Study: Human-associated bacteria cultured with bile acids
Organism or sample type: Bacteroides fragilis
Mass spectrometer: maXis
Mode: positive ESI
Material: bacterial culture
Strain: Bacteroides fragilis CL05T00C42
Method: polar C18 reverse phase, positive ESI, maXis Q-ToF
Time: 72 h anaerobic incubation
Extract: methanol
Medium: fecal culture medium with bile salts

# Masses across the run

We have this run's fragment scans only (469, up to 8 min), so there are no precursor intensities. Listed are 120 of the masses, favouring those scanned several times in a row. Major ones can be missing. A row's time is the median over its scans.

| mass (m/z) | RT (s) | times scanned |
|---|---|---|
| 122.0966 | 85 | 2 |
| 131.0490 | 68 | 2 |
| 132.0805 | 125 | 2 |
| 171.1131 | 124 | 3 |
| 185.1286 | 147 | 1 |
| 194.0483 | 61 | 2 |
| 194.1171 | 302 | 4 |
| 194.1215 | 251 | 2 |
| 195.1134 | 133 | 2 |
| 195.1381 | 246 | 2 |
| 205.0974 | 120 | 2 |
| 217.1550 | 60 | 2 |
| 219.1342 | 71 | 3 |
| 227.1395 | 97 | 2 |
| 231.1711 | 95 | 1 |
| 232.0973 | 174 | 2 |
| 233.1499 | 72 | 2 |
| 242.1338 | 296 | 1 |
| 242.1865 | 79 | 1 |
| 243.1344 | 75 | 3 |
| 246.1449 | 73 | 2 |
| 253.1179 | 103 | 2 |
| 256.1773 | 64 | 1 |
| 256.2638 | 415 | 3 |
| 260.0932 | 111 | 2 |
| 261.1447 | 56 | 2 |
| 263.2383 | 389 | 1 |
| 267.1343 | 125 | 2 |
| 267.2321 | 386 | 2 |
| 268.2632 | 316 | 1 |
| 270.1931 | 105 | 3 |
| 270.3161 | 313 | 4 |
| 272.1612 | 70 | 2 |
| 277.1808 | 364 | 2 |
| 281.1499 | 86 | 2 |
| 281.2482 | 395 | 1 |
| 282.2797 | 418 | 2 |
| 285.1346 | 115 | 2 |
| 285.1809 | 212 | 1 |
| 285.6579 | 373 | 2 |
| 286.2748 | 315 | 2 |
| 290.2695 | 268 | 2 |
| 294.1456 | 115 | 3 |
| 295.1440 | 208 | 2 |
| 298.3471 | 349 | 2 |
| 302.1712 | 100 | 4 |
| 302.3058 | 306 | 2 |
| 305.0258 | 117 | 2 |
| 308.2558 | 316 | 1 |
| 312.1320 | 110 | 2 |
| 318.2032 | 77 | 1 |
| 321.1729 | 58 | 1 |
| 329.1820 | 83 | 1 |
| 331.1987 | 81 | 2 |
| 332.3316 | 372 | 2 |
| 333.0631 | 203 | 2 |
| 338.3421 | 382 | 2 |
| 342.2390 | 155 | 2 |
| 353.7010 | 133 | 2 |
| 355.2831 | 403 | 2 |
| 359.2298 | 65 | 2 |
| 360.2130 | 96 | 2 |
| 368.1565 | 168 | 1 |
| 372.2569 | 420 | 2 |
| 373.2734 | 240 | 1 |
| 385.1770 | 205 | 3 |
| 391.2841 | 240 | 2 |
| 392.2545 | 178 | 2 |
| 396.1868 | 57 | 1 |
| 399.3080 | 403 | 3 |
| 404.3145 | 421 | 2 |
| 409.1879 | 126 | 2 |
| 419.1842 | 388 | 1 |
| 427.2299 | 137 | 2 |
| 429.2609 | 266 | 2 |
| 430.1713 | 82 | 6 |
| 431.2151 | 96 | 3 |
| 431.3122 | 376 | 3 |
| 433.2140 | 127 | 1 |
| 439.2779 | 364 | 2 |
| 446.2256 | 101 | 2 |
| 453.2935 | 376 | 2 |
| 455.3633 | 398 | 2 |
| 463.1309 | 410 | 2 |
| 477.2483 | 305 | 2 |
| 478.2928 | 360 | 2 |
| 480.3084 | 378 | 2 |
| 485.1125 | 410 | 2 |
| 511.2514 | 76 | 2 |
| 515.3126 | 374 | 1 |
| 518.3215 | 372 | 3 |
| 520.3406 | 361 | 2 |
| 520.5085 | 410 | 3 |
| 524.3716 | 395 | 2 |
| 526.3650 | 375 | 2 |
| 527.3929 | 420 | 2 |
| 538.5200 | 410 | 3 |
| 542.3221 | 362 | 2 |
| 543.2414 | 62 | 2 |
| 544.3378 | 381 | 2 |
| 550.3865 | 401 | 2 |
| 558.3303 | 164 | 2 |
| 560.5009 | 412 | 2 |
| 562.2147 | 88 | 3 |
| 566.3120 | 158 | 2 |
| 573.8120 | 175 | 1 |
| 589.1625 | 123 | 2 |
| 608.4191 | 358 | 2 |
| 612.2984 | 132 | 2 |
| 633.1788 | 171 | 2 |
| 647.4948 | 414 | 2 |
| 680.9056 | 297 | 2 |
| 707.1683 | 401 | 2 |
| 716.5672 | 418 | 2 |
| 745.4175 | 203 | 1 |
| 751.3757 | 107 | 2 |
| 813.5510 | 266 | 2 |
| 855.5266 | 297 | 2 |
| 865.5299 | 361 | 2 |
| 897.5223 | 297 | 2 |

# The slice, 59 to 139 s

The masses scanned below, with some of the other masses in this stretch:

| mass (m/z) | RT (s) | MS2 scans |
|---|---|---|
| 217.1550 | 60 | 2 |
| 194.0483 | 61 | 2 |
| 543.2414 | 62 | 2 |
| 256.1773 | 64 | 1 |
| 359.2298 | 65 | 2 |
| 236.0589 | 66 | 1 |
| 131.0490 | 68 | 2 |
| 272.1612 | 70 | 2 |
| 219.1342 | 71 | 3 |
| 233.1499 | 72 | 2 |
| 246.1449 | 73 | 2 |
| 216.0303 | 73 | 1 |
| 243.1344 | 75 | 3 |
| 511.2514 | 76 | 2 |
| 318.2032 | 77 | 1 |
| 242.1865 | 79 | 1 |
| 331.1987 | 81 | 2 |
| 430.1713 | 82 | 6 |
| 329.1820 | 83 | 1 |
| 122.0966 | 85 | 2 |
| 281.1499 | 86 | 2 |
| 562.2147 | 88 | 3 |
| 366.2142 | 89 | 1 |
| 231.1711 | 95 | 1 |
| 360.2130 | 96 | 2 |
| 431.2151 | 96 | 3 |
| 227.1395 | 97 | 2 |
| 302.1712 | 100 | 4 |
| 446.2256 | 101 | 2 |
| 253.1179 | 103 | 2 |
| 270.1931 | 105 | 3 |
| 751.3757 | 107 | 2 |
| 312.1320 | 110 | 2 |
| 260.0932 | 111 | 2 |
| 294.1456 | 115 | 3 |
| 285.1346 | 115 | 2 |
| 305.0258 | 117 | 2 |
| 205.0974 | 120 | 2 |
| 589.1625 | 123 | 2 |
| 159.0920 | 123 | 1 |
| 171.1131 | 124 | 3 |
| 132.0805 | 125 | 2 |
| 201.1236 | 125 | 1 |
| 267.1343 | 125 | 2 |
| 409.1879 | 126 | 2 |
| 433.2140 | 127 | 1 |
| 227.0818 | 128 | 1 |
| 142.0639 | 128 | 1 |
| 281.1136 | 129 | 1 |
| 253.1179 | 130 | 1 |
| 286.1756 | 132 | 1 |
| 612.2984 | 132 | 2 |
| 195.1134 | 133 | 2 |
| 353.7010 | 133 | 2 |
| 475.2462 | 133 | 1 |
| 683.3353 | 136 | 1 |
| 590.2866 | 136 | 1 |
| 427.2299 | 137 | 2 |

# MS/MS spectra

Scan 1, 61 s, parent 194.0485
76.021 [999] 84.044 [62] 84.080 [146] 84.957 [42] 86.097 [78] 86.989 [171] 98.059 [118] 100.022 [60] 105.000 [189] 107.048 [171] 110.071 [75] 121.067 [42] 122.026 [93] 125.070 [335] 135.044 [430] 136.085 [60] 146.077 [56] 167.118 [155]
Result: Ion formula probably C6H12NO4S+.
Peak formulas, by exact mass: 105.000 = C3H5O2S+ (loss of C3H7NO2); 100.022 = C4H6NS+ (loss of C2H6O4); 98.059 = C5H8NO+ (loss of CH4O3S); 86.097 = C5H12N+; 84.080 = C5H10N+; 84.044 = C4H6NO+; 76.021 = C2H6NS+

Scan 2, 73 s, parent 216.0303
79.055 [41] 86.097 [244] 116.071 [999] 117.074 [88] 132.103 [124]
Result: No confident match or formula.

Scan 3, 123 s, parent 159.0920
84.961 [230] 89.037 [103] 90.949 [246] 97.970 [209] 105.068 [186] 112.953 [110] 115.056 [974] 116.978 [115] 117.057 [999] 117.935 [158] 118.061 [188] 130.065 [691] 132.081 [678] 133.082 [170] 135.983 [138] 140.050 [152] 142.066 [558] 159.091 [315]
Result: The ion is C10H11N2+. A better scan would help confirm this.

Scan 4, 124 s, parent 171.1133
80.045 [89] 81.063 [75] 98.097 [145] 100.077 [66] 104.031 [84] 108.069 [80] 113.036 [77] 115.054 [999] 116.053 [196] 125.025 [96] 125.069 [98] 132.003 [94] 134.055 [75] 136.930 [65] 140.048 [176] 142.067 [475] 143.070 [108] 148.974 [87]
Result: The ion is C8H15N2O2+. A better scan would help confirm this. Much of the strong signal is not assigned to this ion.

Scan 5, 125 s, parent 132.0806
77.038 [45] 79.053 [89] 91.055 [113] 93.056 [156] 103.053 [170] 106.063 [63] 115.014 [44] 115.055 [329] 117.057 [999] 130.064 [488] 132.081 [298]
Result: The ion is C9H10N+. A better scan would help confirm this.
Peak formulas, by exact mass: 132.081 = C9H10N+ (precursor); 117.057 = C8H7N+•; 115.055 = C9H7+ (loss of NH3); 103.053 = C8H7+ (loss of CH3N); 91.055 = C7H7+ (loss of C2H3N); 77.038 = C6H5+ (loss of C3H5N)

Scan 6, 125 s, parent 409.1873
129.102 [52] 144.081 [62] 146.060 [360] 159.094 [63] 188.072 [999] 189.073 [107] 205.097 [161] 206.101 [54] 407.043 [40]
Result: The ion is C22H25N4O4+. A better scan would help confirm this.

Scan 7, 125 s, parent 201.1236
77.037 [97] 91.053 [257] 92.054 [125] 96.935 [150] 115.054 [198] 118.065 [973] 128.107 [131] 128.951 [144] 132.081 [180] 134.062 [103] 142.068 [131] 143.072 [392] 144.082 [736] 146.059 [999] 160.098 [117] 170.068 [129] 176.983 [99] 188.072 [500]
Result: Ion formula probably C9H17N2O3+. Much of the strong signal is not assigned to this ion.

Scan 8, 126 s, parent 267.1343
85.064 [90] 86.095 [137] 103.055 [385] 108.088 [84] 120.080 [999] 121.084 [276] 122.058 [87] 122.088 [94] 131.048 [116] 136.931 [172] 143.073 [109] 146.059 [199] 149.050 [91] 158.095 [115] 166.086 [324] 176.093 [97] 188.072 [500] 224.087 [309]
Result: Ion formula probably C13H19N2O4+. Class: Carboxylic acids and derivatives.
Peak formulas, by exact mass: 166.086 = C9H12NO2+; 146.059 = C9H8NO+; 143.073 = C10H9N+•; 120.080 = C8H10N+; 103.055 = C8H7+; 86.095 = C5H12N+; 85.064 = C5H9O+

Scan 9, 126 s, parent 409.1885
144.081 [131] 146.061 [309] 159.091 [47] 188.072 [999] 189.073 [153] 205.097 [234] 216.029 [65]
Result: The ion is C22H25N4O4+. A better scan would help confirm this.

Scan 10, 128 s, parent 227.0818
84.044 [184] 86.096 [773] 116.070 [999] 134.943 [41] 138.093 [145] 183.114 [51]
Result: Unknown.

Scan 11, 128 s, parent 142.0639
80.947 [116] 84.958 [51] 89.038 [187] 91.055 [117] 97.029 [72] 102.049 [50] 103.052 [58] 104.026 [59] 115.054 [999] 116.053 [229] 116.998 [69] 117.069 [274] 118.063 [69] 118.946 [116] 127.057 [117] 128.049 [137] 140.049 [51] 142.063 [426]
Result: Precursor loses HCN to 115.054. Fragments with one fitting formula: 128.049 C9H6N+, 115.054 C9H7+, 91.055 C7H7+, 89.038 C7H5+.

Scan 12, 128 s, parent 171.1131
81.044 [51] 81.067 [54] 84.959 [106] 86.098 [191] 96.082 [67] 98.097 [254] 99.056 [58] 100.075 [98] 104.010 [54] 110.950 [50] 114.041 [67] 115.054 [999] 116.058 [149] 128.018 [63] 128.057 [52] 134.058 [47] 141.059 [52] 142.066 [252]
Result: Ion formula probably C8H15N2O2+. Much of the strong signal is not assigned to this ion.

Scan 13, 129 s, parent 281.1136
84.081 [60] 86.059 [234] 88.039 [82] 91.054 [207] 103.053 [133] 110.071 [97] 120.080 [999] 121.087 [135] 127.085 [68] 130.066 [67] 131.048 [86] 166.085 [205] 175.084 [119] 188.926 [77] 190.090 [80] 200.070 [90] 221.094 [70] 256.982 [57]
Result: [M+H]+ of C13H16N2O5; a weak lead is Asp-Phe, NC(CC(=O)O)C(=O)NC(Cc1ccccc1)C(=O)O or something close to it.
Peak formulas, by exact mass: 200.070 = C12H10NO2+; 127.085 = C6H11N2O+; 120.080 = C8H10N+; 103.053 = C8H7+; 91.054 = C7H7+; 88.039 = C3H6NO2+; 86.059 = C4H8NO+; 84.081 = C5H10N+

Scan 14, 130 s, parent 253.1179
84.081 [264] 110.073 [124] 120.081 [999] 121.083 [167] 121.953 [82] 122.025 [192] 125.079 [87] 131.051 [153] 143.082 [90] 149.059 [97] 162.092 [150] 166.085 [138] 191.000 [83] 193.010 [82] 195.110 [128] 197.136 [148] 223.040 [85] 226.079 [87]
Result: Likely formula C12H16N2O4 ([M+H]+, ion C12H17N2O4+). Class: Carboxylic acids and derivatives.
Peak formulas, by exact mass: 166.085 = C9H12NO2+ (loss of C3H5NO2); 162.092 = C10H12NO+ (loss of C2H5NO3); 149.059 = C9H9O2+; 143.082 = C6H11N2O2+; 120.081 = C8H10N+; 84.081 = C5H10N+

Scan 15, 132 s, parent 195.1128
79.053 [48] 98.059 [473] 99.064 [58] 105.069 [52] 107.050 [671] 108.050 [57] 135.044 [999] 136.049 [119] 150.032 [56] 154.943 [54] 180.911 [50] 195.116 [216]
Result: The ion is C10H15N2O2+. A better scan would help confirm this.
Structure candidates for C10H14N2O2 [M+H]+, most likely first: 2-aminoethyl 4-(aminomethyl)benzoate, NCCOC(=O)c1ccc(CN)cc1 0.05; N-(2-aminoethyl)-2-(4-hydroxyphenyl)acetamide, NCCNC(=O)Cc1ccc(O)cc1 0.03; 4-[(2-aminoethylamino)methyl]benzoic acid, NCCNCc1ccc(C(=O)O)cc1 0.03; something else 0.89
Peak formulas, by exact mass: 135.044 = C8H7O2+ (loss of C2H8N2); 107.050 = C7H7O+ (loss of C3H8N2O); 105.069 = C8H9+ (loss of C2H6N2O2); 98.059 = C5H8NO+ (loss of C5H7NO)

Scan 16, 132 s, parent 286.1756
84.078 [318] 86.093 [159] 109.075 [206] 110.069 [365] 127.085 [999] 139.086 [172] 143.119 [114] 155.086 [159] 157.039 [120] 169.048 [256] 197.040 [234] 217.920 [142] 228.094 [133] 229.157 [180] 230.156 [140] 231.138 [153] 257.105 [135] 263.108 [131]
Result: The ion is C13H24N3O4+. A better scan would help confirm this.

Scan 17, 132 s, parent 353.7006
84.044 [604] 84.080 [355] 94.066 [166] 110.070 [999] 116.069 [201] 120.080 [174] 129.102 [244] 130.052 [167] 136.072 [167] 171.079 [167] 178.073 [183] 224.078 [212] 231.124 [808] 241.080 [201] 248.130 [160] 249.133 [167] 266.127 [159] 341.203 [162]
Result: Fragments with one fitting formula: 129.102 C6H13N2O+, 120.080 C8H10N+, 110.070 C5H8N3+, 94.066 C6H8N+, 84.080 C5H10N+, 84.044 C4H6NO+. Possible markers: 120.080 (phenylalanine immonium), 110.070 (histidine immonium), 84.080 (lysine or pipecolate immonium).

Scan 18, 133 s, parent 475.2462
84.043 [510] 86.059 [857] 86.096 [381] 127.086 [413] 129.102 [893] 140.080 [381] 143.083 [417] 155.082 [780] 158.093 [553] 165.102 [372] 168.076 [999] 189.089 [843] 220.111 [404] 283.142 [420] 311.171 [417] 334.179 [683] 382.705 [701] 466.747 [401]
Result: Fragments with one fitting formula: 168.076 C7H10N3O2+, 165.102 C9H13N2O+, 129.102 C6H13N2O+, 86.096 C5H12N+, 86.059 C4H8NO+. Possible markers: 86.096 (leucine or isoleucine immonium).

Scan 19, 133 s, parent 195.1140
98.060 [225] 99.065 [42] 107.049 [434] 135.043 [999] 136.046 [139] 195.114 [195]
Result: Fragments with one fitting formula: 107.049 C7H7O+, 98.060 C5H8NO+.

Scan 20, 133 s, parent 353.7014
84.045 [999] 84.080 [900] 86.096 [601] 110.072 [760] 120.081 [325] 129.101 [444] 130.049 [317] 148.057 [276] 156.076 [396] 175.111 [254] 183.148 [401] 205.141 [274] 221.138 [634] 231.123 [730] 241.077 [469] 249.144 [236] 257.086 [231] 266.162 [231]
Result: Fragments with one fitting formula: 120.081 C8H10N+, 86.096 C5H12N+, 84.045 C4H6NO+. Possible markers: 120.081 (phenylalanine immonium), 86.096 (leucine or isoleucine immonium), 84.045 (glutamate or glutamine fragment).

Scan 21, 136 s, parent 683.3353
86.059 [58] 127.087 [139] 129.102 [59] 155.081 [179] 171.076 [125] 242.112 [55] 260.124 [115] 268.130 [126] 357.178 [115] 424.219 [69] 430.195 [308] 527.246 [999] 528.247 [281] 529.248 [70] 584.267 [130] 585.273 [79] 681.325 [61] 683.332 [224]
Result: Ion formula probably C29H47N8O11+.
Peak formulas, by exact mass: 585.273 = C26H41N4O11+ (loss of C3H6N4); 584.267 = C24H38N7O10+ (loss of C5H9NO); 357.178 = C16H21N8O2+; 268.130 = C13H14N7+; 171.076 = C7H11N2O3+; 155.081 = C7H11N2O2+; 129.102 = C6H13N2O+; 127.087 = C6H11N2O+

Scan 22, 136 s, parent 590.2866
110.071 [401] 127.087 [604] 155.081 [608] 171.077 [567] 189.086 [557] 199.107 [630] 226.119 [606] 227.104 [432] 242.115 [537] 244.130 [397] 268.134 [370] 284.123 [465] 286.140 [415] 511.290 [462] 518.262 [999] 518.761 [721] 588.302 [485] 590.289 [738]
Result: Fragments with one fitting formula: 127.087 C6H11N2O+.

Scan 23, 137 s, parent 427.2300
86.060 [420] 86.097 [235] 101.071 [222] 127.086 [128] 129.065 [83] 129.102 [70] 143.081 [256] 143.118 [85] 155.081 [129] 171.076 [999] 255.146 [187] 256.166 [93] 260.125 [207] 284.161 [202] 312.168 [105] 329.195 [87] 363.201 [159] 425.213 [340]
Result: Fragments with one fitting formula: 171.076 C7H11N2O3+, 143.118 C7H15N2O+, 143.081 C6H11N2O2+, 129.065 C5H9N2O2+, 127.086 C6H11N2O+, 101.071 C4H9N2O+, 86.097 C5H12N+, 86.060 C4H8NO+. Possible markers: 86.097 (leucine or isoleucine immonium). Formula candidates: C18H31N6O6+, score 0.11.

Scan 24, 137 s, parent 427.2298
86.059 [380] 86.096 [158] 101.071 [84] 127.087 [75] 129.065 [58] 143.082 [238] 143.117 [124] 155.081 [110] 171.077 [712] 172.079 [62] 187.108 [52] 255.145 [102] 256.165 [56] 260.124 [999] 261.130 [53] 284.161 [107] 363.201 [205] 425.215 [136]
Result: Fragments with one fitting formula: 143.082 C6H11N2O2+, 127.087 C6H11N2O+, 101.071 C4H9N2O+, 86.096 C5H12N+. Possible markers: 86.096 (leucine or isoleucine immonium). Formula candidates: C18H31N6O6+, score 0.11.

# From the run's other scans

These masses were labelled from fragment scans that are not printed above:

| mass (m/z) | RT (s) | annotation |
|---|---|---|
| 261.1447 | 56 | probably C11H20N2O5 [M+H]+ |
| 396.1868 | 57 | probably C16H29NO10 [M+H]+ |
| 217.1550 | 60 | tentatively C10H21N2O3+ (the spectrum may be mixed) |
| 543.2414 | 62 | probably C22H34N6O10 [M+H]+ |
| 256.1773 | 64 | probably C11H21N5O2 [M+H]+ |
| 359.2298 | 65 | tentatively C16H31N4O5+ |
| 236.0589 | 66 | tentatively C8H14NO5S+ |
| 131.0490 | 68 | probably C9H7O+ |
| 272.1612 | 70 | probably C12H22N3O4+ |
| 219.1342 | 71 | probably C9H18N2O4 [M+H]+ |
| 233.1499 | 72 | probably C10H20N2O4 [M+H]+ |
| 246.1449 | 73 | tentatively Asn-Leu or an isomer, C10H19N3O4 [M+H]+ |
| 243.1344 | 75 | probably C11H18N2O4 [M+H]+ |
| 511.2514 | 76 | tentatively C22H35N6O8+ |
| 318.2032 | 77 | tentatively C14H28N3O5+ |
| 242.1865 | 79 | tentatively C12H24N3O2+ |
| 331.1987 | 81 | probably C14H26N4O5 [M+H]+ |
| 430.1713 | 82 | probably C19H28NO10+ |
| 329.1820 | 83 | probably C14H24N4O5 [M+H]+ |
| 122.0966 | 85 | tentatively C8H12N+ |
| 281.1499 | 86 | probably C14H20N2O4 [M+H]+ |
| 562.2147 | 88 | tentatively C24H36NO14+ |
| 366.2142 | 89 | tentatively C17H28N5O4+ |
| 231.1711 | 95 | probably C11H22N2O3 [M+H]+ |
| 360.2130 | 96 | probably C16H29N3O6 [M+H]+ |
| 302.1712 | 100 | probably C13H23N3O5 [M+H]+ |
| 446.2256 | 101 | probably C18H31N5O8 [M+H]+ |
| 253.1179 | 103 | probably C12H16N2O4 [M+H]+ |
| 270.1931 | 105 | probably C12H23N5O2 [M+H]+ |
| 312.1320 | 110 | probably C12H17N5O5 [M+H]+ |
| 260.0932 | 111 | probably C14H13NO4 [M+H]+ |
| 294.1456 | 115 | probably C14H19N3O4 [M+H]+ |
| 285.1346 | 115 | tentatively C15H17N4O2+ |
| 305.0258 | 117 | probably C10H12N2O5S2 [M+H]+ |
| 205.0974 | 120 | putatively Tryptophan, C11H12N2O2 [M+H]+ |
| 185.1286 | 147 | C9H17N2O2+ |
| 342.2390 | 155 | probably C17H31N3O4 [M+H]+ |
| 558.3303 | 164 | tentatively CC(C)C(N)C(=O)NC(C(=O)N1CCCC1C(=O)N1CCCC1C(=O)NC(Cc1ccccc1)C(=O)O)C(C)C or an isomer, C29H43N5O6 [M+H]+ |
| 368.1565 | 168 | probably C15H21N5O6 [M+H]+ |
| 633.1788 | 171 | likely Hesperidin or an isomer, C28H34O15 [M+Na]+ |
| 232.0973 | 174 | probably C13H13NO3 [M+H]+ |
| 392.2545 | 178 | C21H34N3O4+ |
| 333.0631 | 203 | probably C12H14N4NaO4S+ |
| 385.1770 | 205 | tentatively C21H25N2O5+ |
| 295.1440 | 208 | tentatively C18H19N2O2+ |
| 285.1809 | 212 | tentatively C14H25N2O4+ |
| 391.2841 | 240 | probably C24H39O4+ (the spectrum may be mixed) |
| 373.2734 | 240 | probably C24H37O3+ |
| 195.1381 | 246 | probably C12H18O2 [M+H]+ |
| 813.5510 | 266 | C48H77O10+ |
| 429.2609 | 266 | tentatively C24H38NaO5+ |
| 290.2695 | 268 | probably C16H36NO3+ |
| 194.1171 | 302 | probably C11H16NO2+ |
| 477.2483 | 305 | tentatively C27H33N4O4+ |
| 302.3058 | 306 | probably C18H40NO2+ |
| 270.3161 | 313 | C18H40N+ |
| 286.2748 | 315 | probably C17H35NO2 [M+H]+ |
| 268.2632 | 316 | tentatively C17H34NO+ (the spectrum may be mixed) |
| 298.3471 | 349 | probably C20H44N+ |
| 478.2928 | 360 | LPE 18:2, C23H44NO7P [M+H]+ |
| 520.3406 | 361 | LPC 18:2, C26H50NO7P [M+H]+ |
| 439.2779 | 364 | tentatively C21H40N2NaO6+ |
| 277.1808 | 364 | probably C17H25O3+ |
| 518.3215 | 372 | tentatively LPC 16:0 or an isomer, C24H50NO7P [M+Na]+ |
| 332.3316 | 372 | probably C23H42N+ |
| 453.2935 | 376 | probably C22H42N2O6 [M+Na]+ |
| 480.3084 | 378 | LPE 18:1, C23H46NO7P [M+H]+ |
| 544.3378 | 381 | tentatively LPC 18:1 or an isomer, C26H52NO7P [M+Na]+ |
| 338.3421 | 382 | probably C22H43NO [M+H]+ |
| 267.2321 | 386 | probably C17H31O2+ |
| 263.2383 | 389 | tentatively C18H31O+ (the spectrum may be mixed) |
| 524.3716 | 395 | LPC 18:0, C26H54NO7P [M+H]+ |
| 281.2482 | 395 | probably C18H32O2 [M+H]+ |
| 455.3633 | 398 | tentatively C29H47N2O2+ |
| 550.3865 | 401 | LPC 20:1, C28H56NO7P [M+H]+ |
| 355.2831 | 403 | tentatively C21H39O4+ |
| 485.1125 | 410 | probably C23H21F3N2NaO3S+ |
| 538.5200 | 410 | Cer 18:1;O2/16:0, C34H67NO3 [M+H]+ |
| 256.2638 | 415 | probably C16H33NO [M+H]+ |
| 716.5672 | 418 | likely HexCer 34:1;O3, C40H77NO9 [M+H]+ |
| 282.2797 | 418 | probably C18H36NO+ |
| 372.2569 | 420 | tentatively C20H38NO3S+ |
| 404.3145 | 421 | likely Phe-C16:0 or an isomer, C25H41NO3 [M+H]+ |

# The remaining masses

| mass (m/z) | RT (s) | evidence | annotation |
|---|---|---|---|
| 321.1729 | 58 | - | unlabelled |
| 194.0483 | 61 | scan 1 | tentatively C6H12NO4S+ |
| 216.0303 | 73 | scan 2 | unlabelled |
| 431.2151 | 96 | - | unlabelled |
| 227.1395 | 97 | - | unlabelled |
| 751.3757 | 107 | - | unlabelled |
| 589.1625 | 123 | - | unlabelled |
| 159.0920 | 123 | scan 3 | probably C10H11N2+ |
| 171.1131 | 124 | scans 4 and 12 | probably C8H15N2O2+ (the spectrum may be mixed) |
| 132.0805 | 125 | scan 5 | probably C9H10N+ |
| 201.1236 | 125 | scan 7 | tentatively C9H17N2O3+ (the spectrum may be mixed) |
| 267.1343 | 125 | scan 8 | tentatively C13H19N2O4+ |
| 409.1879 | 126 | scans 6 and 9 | probably C22H25N4O4+ |
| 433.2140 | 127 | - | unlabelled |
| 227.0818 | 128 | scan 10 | unlabelled |
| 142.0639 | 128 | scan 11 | unlabelled |
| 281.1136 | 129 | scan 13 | tentatively Asp-Phe or an isomer, C13H16N2O5 [M+H]+ |
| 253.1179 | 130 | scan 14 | probably C12H16N2O4 [M+H]+ |
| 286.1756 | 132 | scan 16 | probably C13H24N3O4+ |
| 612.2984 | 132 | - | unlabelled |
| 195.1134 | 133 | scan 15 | probably C10H15N2O2+ |
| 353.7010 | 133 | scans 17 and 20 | unlabelled |
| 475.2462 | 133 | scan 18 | unlabelled |
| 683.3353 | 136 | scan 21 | tentatively C29H47N8O11+ |
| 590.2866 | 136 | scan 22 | unlabelled |
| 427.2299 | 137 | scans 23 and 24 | unlabelled |
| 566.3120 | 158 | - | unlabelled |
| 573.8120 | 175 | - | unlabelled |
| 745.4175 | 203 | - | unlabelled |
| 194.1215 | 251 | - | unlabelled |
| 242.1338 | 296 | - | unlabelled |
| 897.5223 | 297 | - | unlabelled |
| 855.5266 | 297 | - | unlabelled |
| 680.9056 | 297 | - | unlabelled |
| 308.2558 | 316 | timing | probably [M+Na]+ of the molecule that gives 286.2748 (C17H35NO2) |
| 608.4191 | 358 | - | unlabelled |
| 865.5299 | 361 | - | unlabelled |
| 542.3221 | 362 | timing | probably [M+Na]+ of the molecule that gives 520.3406 (LPC 18:2) |
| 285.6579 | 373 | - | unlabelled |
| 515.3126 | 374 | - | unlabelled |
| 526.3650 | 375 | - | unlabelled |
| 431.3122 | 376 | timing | probably [M+H]+ of the molecule that gives 453.2935 (C22H42N2O6) |
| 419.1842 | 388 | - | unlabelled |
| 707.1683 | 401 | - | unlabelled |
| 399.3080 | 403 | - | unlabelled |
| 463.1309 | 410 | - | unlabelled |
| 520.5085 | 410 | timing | probably [M+H-H2O]+ of the molecule that gives 538.5200 (Cer 18:1;O2/16:0) |
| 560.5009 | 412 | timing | probably [M+Na]+ of the molecule that gives 538.5200 (Cer 18:1;O2/16:0) |
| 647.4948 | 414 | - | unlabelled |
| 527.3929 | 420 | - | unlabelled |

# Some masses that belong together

- At 315 s, 2 masses probably come from one molecule, C17H35NO2: 286.2748 [M+H]+ and 308.2558 [M+Na]+.
- At 361 s, 2 masses probably come from one molecule, LPC 18:2 (C26H50NO7P): 520.3406 [M+H]+ and 542.3221 [M+Na]+.
- At 376 s, 2 masses probably come from one molecule, C22H42N2O6: 453.2935 [M+Na]+ and 431.3122 [M+H]+.
- At 410 s, 3 masses probably come from one molecule, Cer 18:1;O2/16:0 (C34H67NO3): 538.5200 [M+H]+, 560.5009 [M+Na]+ and 520.5085 [M+H-H2O]+.